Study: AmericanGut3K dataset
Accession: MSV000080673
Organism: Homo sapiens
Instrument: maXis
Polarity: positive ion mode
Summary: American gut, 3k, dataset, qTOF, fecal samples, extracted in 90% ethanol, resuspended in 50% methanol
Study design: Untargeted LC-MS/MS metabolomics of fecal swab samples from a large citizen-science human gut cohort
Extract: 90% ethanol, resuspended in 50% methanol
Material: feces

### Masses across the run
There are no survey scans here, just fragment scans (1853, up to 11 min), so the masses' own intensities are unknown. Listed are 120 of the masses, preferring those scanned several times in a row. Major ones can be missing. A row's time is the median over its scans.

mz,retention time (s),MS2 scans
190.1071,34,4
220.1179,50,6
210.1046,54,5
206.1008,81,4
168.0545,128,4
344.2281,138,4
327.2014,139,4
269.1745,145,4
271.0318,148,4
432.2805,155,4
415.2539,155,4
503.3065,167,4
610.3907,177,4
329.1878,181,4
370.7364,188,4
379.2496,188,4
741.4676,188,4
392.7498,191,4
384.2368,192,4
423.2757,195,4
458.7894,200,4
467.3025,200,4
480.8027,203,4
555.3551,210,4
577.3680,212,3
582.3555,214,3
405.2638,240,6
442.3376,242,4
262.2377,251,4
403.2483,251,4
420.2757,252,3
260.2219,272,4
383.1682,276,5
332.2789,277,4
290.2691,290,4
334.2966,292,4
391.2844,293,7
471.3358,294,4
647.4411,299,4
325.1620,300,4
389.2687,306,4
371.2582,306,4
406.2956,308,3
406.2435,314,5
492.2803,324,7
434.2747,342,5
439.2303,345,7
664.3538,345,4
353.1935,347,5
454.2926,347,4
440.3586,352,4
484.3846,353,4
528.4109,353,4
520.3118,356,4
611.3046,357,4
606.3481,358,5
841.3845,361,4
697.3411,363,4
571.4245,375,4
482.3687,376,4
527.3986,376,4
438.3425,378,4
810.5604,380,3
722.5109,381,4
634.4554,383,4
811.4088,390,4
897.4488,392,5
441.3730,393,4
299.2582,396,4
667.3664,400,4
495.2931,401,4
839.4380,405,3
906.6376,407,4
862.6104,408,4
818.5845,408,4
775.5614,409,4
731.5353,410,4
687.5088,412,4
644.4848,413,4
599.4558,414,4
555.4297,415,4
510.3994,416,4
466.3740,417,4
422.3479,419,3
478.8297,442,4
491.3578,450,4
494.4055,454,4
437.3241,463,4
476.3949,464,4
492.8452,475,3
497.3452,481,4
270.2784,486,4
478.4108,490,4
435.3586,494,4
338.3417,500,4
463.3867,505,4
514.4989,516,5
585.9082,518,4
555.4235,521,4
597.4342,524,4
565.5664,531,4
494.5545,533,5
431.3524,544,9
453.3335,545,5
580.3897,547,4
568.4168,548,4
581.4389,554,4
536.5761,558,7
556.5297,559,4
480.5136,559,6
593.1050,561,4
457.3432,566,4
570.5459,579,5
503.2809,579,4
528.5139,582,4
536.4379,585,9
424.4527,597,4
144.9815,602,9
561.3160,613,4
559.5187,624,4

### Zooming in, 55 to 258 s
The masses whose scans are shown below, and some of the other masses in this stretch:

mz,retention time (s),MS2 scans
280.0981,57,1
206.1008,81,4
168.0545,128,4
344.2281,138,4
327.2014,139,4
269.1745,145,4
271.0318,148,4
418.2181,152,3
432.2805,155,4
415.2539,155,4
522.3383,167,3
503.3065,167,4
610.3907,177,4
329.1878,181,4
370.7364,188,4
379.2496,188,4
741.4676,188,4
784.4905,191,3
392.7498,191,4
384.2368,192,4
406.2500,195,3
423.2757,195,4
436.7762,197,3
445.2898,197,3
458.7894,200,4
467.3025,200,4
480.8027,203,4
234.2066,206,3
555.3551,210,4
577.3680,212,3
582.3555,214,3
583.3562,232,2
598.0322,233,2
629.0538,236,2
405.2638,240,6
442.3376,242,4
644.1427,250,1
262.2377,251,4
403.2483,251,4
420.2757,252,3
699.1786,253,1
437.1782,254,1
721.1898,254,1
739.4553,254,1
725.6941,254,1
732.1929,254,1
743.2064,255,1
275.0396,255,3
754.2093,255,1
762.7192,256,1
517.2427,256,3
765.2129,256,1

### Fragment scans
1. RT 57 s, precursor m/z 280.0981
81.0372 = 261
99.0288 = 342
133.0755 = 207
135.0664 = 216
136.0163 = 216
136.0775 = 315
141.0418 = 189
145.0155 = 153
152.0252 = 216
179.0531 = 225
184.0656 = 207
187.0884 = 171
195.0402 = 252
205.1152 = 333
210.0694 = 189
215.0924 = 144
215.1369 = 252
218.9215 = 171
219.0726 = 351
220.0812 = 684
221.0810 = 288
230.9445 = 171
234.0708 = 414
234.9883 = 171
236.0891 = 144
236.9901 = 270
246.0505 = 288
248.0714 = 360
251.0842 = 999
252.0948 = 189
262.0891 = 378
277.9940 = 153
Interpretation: Neutral losses: CH4O to 248.0714.

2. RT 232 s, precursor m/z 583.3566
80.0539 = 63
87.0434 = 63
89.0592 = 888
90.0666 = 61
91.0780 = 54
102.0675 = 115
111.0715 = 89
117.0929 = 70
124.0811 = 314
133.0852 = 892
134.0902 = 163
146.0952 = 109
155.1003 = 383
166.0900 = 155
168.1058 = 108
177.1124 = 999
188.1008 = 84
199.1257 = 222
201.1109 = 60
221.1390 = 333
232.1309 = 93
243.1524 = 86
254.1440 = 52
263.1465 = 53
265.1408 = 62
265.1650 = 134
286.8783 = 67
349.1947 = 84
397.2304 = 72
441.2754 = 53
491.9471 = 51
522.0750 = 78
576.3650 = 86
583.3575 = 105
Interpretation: Best ion formula, uncertain: C28H56O10P+. A better scan would help confirm this.
Assigned peaks:
  583.3575 precursor
  265.1650 C12H25O6+
  221.1390 C10H21O5+
  201.1109 C10H17O4+
  89.0592 C4H9O2+
  87.0434 C4H7O2+

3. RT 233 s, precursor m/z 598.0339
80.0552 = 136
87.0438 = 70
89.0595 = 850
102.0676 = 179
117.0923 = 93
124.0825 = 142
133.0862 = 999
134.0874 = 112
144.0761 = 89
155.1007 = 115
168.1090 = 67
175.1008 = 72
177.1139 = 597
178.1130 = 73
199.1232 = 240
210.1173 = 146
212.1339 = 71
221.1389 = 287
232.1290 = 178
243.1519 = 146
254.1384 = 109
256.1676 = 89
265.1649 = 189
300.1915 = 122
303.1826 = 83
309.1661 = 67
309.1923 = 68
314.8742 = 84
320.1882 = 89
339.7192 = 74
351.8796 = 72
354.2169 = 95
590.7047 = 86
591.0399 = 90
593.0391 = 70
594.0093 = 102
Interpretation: Low-mass fragments fit 144.0761 C5H10N3O2+, 89.0595 C4H9O2+, 87.0438 C4H7O2+. Commonly read as 89.0595 (polyethylene glycol unit), though other structures fit.

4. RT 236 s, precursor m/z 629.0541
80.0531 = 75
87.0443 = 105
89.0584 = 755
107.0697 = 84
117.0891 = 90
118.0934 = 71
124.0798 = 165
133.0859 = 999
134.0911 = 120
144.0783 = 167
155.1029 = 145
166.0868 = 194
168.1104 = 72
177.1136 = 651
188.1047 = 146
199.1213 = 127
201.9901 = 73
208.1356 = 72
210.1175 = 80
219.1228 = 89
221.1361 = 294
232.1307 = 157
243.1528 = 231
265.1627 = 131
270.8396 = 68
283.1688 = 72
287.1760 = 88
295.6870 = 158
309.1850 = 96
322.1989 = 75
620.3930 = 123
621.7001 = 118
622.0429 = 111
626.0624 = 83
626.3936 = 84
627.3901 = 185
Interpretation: Low-mass fragments fit 166.0868 C9H12NO2+, 107.0697 C4H11O3+, 87.0443 C4H7O2+.

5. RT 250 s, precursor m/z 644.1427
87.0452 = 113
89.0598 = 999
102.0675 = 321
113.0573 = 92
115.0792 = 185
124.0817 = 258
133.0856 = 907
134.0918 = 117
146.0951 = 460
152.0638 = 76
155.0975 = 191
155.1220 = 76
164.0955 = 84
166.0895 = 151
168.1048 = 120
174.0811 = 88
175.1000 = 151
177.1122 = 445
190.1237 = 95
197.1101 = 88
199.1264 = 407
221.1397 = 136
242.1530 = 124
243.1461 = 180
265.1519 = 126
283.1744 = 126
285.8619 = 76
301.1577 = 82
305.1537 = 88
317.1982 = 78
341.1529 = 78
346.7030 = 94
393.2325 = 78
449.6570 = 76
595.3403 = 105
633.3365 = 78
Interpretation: Best ion formula, uncertain: C26H30NO18+. A better scan would help confirm this.
Assigned peaks:
  305.1537 C21H21O2+
  301.1577 C22H21O+
  242.1530 C16H20NO+
  221.1397 C13H19NO2+•
  89.0598 C4H9O2+

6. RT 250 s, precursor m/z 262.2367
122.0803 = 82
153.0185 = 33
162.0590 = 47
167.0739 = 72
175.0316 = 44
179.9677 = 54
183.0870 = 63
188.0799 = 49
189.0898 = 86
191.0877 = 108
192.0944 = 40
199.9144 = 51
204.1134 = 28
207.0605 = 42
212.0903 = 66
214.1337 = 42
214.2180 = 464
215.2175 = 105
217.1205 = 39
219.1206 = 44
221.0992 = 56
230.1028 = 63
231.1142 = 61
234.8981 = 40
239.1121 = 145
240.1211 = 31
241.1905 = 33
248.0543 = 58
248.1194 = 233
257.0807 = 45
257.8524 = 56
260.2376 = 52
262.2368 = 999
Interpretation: Best ion formula, uncertain: C14H32NO3+. A better scan would help confirm this.

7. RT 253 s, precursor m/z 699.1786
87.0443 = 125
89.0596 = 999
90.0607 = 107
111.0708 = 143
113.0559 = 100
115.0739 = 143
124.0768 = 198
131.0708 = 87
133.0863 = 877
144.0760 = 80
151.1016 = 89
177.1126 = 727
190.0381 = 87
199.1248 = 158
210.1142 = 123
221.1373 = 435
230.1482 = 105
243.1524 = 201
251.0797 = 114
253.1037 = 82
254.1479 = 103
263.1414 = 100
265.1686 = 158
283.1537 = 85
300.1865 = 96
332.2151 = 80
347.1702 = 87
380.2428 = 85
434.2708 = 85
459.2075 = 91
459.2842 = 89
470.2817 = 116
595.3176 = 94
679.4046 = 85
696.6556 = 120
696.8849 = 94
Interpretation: Low-mass fragments fit 144.0760 C5H10N3O2+, 131.0708 C6H11O3+, 89.0596 C4H9O2+, 87.0443 C4H7O2+. Commonly read as 89.0596 (polyethylene glycol unit), though other structures fit.

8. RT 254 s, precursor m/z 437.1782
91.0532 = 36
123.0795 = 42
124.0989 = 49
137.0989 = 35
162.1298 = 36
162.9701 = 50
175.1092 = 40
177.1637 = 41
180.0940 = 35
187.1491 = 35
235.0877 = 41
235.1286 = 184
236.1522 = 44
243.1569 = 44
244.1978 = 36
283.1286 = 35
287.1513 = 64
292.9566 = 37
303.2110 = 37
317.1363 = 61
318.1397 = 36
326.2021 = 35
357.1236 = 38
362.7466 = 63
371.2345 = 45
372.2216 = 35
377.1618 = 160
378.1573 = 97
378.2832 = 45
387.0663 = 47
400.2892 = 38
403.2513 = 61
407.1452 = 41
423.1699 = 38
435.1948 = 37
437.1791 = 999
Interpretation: Best ion formula, uncertain: C20H30NaO9+.

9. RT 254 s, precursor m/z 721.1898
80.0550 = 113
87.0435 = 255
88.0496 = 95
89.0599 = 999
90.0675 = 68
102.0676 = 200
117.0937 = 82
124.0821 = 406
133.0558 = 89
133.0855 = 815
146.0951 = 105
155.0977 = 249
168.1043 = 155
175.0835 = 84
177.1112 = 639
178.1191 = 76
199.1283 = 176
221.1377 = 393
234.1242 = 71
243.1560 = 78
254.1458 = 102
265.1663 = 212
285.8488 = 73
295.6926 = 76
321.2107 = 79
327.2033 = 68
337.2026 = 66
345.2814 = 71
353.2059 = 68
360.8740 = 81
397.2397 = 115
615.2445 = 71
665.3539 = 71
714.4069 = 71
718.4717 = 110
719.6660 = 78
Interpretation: Low-mass fragments fit 89.0599 C4H9O2+, 87.0435 C4H7O2+. Commonly read as 89.0599 (polyethylene glycol unit), though other structures fit.

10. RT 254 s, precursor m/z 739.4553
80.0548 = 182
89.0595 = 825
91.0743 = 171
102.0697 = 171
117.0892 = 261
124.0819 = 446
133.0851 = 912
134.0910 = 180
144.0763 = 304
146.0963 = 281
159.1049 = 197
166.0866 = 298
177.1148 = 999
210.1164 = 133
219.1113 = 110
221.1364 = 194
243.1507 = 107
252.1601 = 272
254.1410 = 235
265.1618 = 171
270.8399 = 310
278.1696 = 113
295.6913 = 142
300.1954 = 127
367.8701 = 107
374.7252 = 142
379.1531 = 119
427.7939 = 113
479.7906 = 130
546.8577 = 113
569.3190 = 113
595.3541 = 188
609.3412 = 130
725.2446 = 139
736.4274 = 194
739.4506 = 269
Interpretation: Low-mass fragments fit 146.0963 C10H12N+, 91.0743 C4H11O2+, 89.0595 C4H9O2+. Commonly read as 89.0595 (polyethylene glycol unit), though other structures fit.

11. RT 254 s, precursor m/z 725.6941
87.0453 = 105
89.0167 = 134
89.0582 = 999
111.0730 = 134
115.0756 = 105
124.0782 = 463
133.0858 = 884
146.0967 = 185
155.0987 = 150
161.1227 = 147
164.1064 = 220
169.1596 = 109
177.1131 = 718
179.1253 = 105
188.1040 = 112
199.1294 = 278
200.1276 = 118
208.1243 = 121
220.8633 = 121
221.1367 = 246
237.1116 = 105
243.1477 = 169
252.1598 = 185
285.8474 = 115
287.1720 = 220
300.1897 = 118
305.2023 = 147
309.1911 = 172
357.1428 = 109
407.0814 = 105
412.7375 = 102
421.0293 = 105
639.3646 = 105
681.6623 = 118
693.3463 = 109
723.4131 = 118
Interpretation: Low-mass fragments fit 146.0967 C10H12N+, 115.0756 C6H11O2+.

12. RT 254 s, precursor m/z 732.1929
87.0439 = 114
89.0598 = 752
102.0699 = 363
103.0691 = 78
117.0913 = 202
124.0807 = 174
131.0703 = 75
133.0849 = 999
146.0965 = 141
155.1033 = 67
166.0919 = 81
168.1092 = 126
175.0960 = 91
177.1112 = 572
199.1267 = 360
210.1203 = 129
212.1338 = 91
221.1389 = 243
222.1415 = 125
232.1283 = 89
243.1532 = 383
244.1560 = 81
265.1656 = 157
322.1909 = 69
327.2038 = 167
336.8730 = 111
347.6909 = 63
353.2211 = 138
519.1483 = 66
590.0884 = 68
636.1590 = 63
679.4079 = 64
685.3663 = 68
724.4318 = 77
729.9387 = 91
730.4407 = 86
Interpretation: Low-mass fragments fit 146.0965 C10H12N+, 131.0703 C6H11O3+, 117.0913 C6H13O2+, 89.0598 C4H9O2+, 87.0439 C4H7O2+. Commonly read as 89.0598 (polyethylene glycol unit), though other structures fit.

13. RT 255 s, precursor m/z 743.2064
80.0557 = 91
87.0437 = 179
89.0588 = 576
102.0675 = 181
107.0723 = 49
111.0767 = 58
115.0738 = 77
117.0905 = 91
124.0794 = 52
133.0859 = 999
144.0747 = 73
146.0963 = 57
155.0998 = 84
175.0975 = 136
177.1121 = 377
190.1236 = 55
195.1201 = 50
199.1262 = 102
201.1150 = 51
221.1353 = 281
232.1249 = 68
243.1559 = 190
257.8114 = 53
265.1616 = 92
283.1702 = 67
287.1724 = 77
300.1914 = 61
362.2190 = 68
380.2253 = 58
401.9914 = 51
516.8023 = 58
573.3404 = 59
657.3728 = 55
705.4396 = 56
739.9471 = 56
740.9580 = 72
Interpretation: Low-mass fragments fit 146.0963 C10H12N+, 89.0588 C4H9O2+, 87.0437 C4H7O2+. Commonly read as 89.0588 (polyethylene glycol unit), though other structures fit.

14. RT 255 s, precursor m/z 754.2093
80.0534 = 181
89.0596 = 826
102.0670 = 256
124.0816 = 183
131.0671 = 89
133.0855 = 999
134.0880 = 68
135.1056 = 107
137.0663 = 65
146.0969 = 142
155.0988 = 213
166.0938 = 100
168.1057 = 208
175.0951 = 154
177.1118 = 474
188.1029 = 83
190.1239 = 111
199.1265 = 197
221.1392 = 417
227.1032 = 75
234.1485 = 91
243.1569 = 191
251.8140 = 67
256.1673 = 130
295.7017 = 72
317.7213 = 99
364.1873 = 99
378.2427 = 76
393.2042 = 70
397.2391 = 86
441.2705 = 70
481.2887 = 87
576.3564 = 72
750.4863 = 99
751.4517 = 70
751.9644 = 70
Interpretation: Low-mass fragments fit 146.0969 C10H12N+, 89.0596 C4H9O2+. Commonly read as 89.0596 (polyethylene glycol unit), though other structures fit.

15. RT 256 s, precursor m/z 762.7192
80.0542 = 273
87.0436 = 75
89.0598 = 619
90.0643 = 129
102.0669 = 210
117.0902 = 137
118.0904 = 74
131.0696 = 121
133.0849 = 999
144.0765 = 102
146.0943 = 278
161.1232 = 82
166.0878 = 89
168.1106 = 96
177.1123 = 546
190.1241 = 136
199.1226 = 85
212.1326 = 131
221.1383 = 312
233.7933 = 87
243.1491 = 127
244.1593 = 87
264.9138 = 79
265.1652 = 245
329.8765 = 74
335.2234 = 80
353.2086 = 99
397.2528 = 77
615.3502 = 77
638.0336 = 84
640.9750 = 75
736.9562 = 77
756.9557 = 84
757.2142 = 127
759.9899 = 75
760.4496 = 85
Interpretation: Low-mass fragments fit 89.0598 C4H9O2+, 87.0436 C4H7O2+. Commonly read as 89.0598 (polyethylene glycol unit), though other structures fit.

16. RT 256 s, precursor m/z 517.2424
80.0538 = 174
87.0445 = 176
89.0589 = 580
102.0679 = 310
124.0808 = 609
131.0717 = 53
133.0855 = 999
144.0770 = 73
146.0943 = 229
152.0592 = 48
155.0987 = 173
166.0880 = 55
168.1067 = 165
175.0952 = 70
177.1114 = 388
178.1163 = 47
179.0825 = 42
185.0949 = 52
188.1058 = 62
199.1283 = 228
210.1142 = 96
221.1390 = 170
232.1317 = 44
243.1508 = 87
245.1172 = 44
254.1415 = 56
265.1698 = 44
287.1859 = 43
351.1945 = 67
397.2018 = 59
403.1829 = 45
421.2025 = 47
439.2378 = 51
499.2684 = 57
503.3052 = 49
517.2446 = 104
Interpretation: Best ion formula, uncertain: C28H37O9+. A better scan would help confirm this.
Assigned peaks:
  517.2446 precursor
  421.2025 C26H29O5+
  397.2018 C24H29O5+
  351.1945 C23H27O3+
  287.1859 C15H27O5+
  245.1172 C15H17O3+
  221.1390 C10H21O5+
  185.0949 C13H13O+
  175.0952 C8H15O4+
  89.0589 C4H9O2+
  87.0445 C4H7O2+

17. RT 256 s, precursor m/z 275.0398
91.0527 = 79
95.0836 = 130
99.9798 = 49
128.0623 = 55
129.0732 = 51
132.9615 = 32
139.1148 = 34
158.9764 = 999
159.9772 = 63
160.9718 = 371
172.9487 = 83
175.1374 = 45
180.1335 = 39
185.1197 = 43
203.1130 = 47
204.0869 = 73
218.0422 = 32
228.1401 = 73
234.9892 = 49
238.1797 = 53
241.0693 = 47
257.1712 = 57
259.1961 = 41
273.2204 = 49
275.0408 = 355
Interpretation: Best ion formula, uncertain: C16H13Cl2+. A better scan would help confirm this.
Assigned peaks:
  275.0408 precursor
  158.9764 C7H5Cl2+

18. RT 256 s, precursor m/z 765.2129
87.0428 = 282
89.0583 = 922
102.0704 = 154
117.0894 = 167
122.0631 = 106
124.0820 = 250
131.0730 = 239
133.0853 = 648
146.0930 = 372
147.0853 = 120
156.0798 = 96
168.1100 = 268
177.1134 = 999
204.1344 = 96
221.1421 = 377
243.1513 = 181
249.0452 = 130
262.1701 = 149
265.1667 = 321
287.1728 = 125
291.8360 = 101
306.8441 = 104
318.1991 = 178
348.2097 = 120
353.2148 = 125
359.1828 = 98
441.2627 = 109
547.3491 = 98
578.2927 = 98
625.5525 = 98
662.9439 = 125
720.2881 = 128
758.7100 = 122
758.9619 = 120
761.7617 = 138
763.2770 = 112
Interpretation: Low-mass fragments fit 156.0798 C11H10N+, 87.0428 C4H7O2+.

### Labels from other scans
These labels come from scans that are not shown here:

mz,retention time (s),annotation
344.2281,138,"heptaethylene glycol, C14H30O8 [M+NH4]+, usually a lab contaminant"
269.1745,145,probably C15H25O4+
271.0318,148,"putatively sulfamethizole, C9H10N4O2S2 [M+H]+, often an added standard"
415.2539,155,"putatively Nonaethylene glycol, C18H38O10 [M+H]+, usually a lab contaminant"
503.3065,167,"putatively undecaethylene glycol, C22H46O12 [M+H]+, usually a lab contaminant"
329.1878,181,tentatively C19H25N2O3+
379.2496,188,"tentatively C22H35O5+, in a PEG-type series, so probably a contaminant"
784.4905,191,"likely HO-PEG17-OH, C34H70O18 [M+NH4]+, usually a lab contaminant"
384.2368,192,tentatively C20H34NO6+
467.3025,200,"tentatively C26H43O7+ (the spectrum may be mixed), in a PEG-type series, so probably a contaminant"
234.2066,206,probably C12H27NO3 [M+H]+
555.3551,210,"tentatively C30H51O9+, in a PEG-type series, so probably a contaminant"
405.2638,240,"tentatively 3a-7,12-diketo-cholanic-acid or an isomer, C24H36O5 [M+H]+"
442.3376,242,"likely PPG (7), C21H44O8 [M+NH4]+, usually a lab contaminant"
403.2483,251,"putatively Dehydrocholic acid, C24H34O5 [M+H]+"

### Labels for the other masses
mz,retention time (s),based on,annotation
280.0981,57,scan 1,not assigned
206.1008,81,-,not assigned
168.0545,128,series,"probably an ethoxylated polymer, in a series with steps of C2H4O"
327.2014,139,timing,"probably [M+H]+ of the molecule that gives 344.2281 (heptaethylene glycol), usually a lab contaminant"
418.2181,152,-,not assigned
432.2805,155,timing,"probably [M+NH4]+ of the molecule that gives 415.2539 (putatively Nonaethylene glycol), usually a lab contaminant"
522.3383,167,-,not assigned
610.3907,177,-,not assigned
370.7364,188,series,"probably an ethoxylated polymer, in a series with steps of C2H4O"
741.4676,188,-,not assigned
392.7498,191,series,"probably an ethoxylated polymer, in a series with steps of C2H4O"
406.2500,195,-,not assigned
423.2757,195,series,"probably an ethoxylated polymer, in a series with steps of C2H4O"
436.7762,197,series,"probably an ethoxylated polymer, in a series with steps of C2H4O"
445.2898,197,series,"probably an ethoxylated polymer, in a series with steps of C2H4O"
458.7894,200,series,"probably an ethoxylated polymer, in a series with steps of C2H4O"
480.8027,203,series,"probably an ethoxylated polymer, in a series with steps of C2H4O"
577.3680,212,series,"probably an ethoxylated polymer, in a series with steps of C2H4O"
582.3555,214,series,"probably an ethoxylated polymer, in a series with steps of C2H4O"
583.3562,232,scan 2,"tentatively C28H56O10P+, in a PEG-type series, so probably a contaminant"
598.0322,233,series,"probably an ethoxylated polymer, in a series with steps of C2H4O"
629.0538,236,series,"probably an ethoxylated polymer, in a series with steps of C2H4O"
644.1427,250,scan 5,tentatively C26H30NO18+
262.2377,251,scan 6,tentatively C14H32NO3+
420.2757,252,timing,probably [M+NH4]+ of the molecule that gives 403.2483 (putatively Dehydrocholic acid)
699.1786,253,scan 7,not assigned
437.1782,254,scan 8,tentatively C20H30NaO9+
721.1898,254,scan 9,not assigned
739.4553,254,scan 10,not assigned
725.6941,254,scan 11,not assigned
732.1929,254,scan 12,not assigned
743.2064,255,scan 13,not assigned
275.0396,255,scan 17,tentatively C16H13Cl2+
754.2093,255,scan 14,not assigned
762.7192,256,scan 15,not assigned
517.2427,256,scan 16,tentatively C28H37O9+
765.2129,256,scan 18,not assigned

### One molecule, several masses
- At 138 s, 2 masses probably come from one molecule, heptaethylene glycol (C14H30O8), usually a lab contaminant: 344.2281 [M+NH4]+ and 327.2014 [M+H]+.
- At 155 s, 2 masses probably come from one molecule, putatively Nonaethylene glycol (C18H38O10), usually a lab contaminant: 415.2539 [M+H]+ and 432.2805 [M+NH4]+.
- At 251 s, 2 masses probably come from one molecule, putatively Dehydrocholic acid (C24H34O5): 403.2483 [M+H]+ and 420.2757 [M+NH4]+.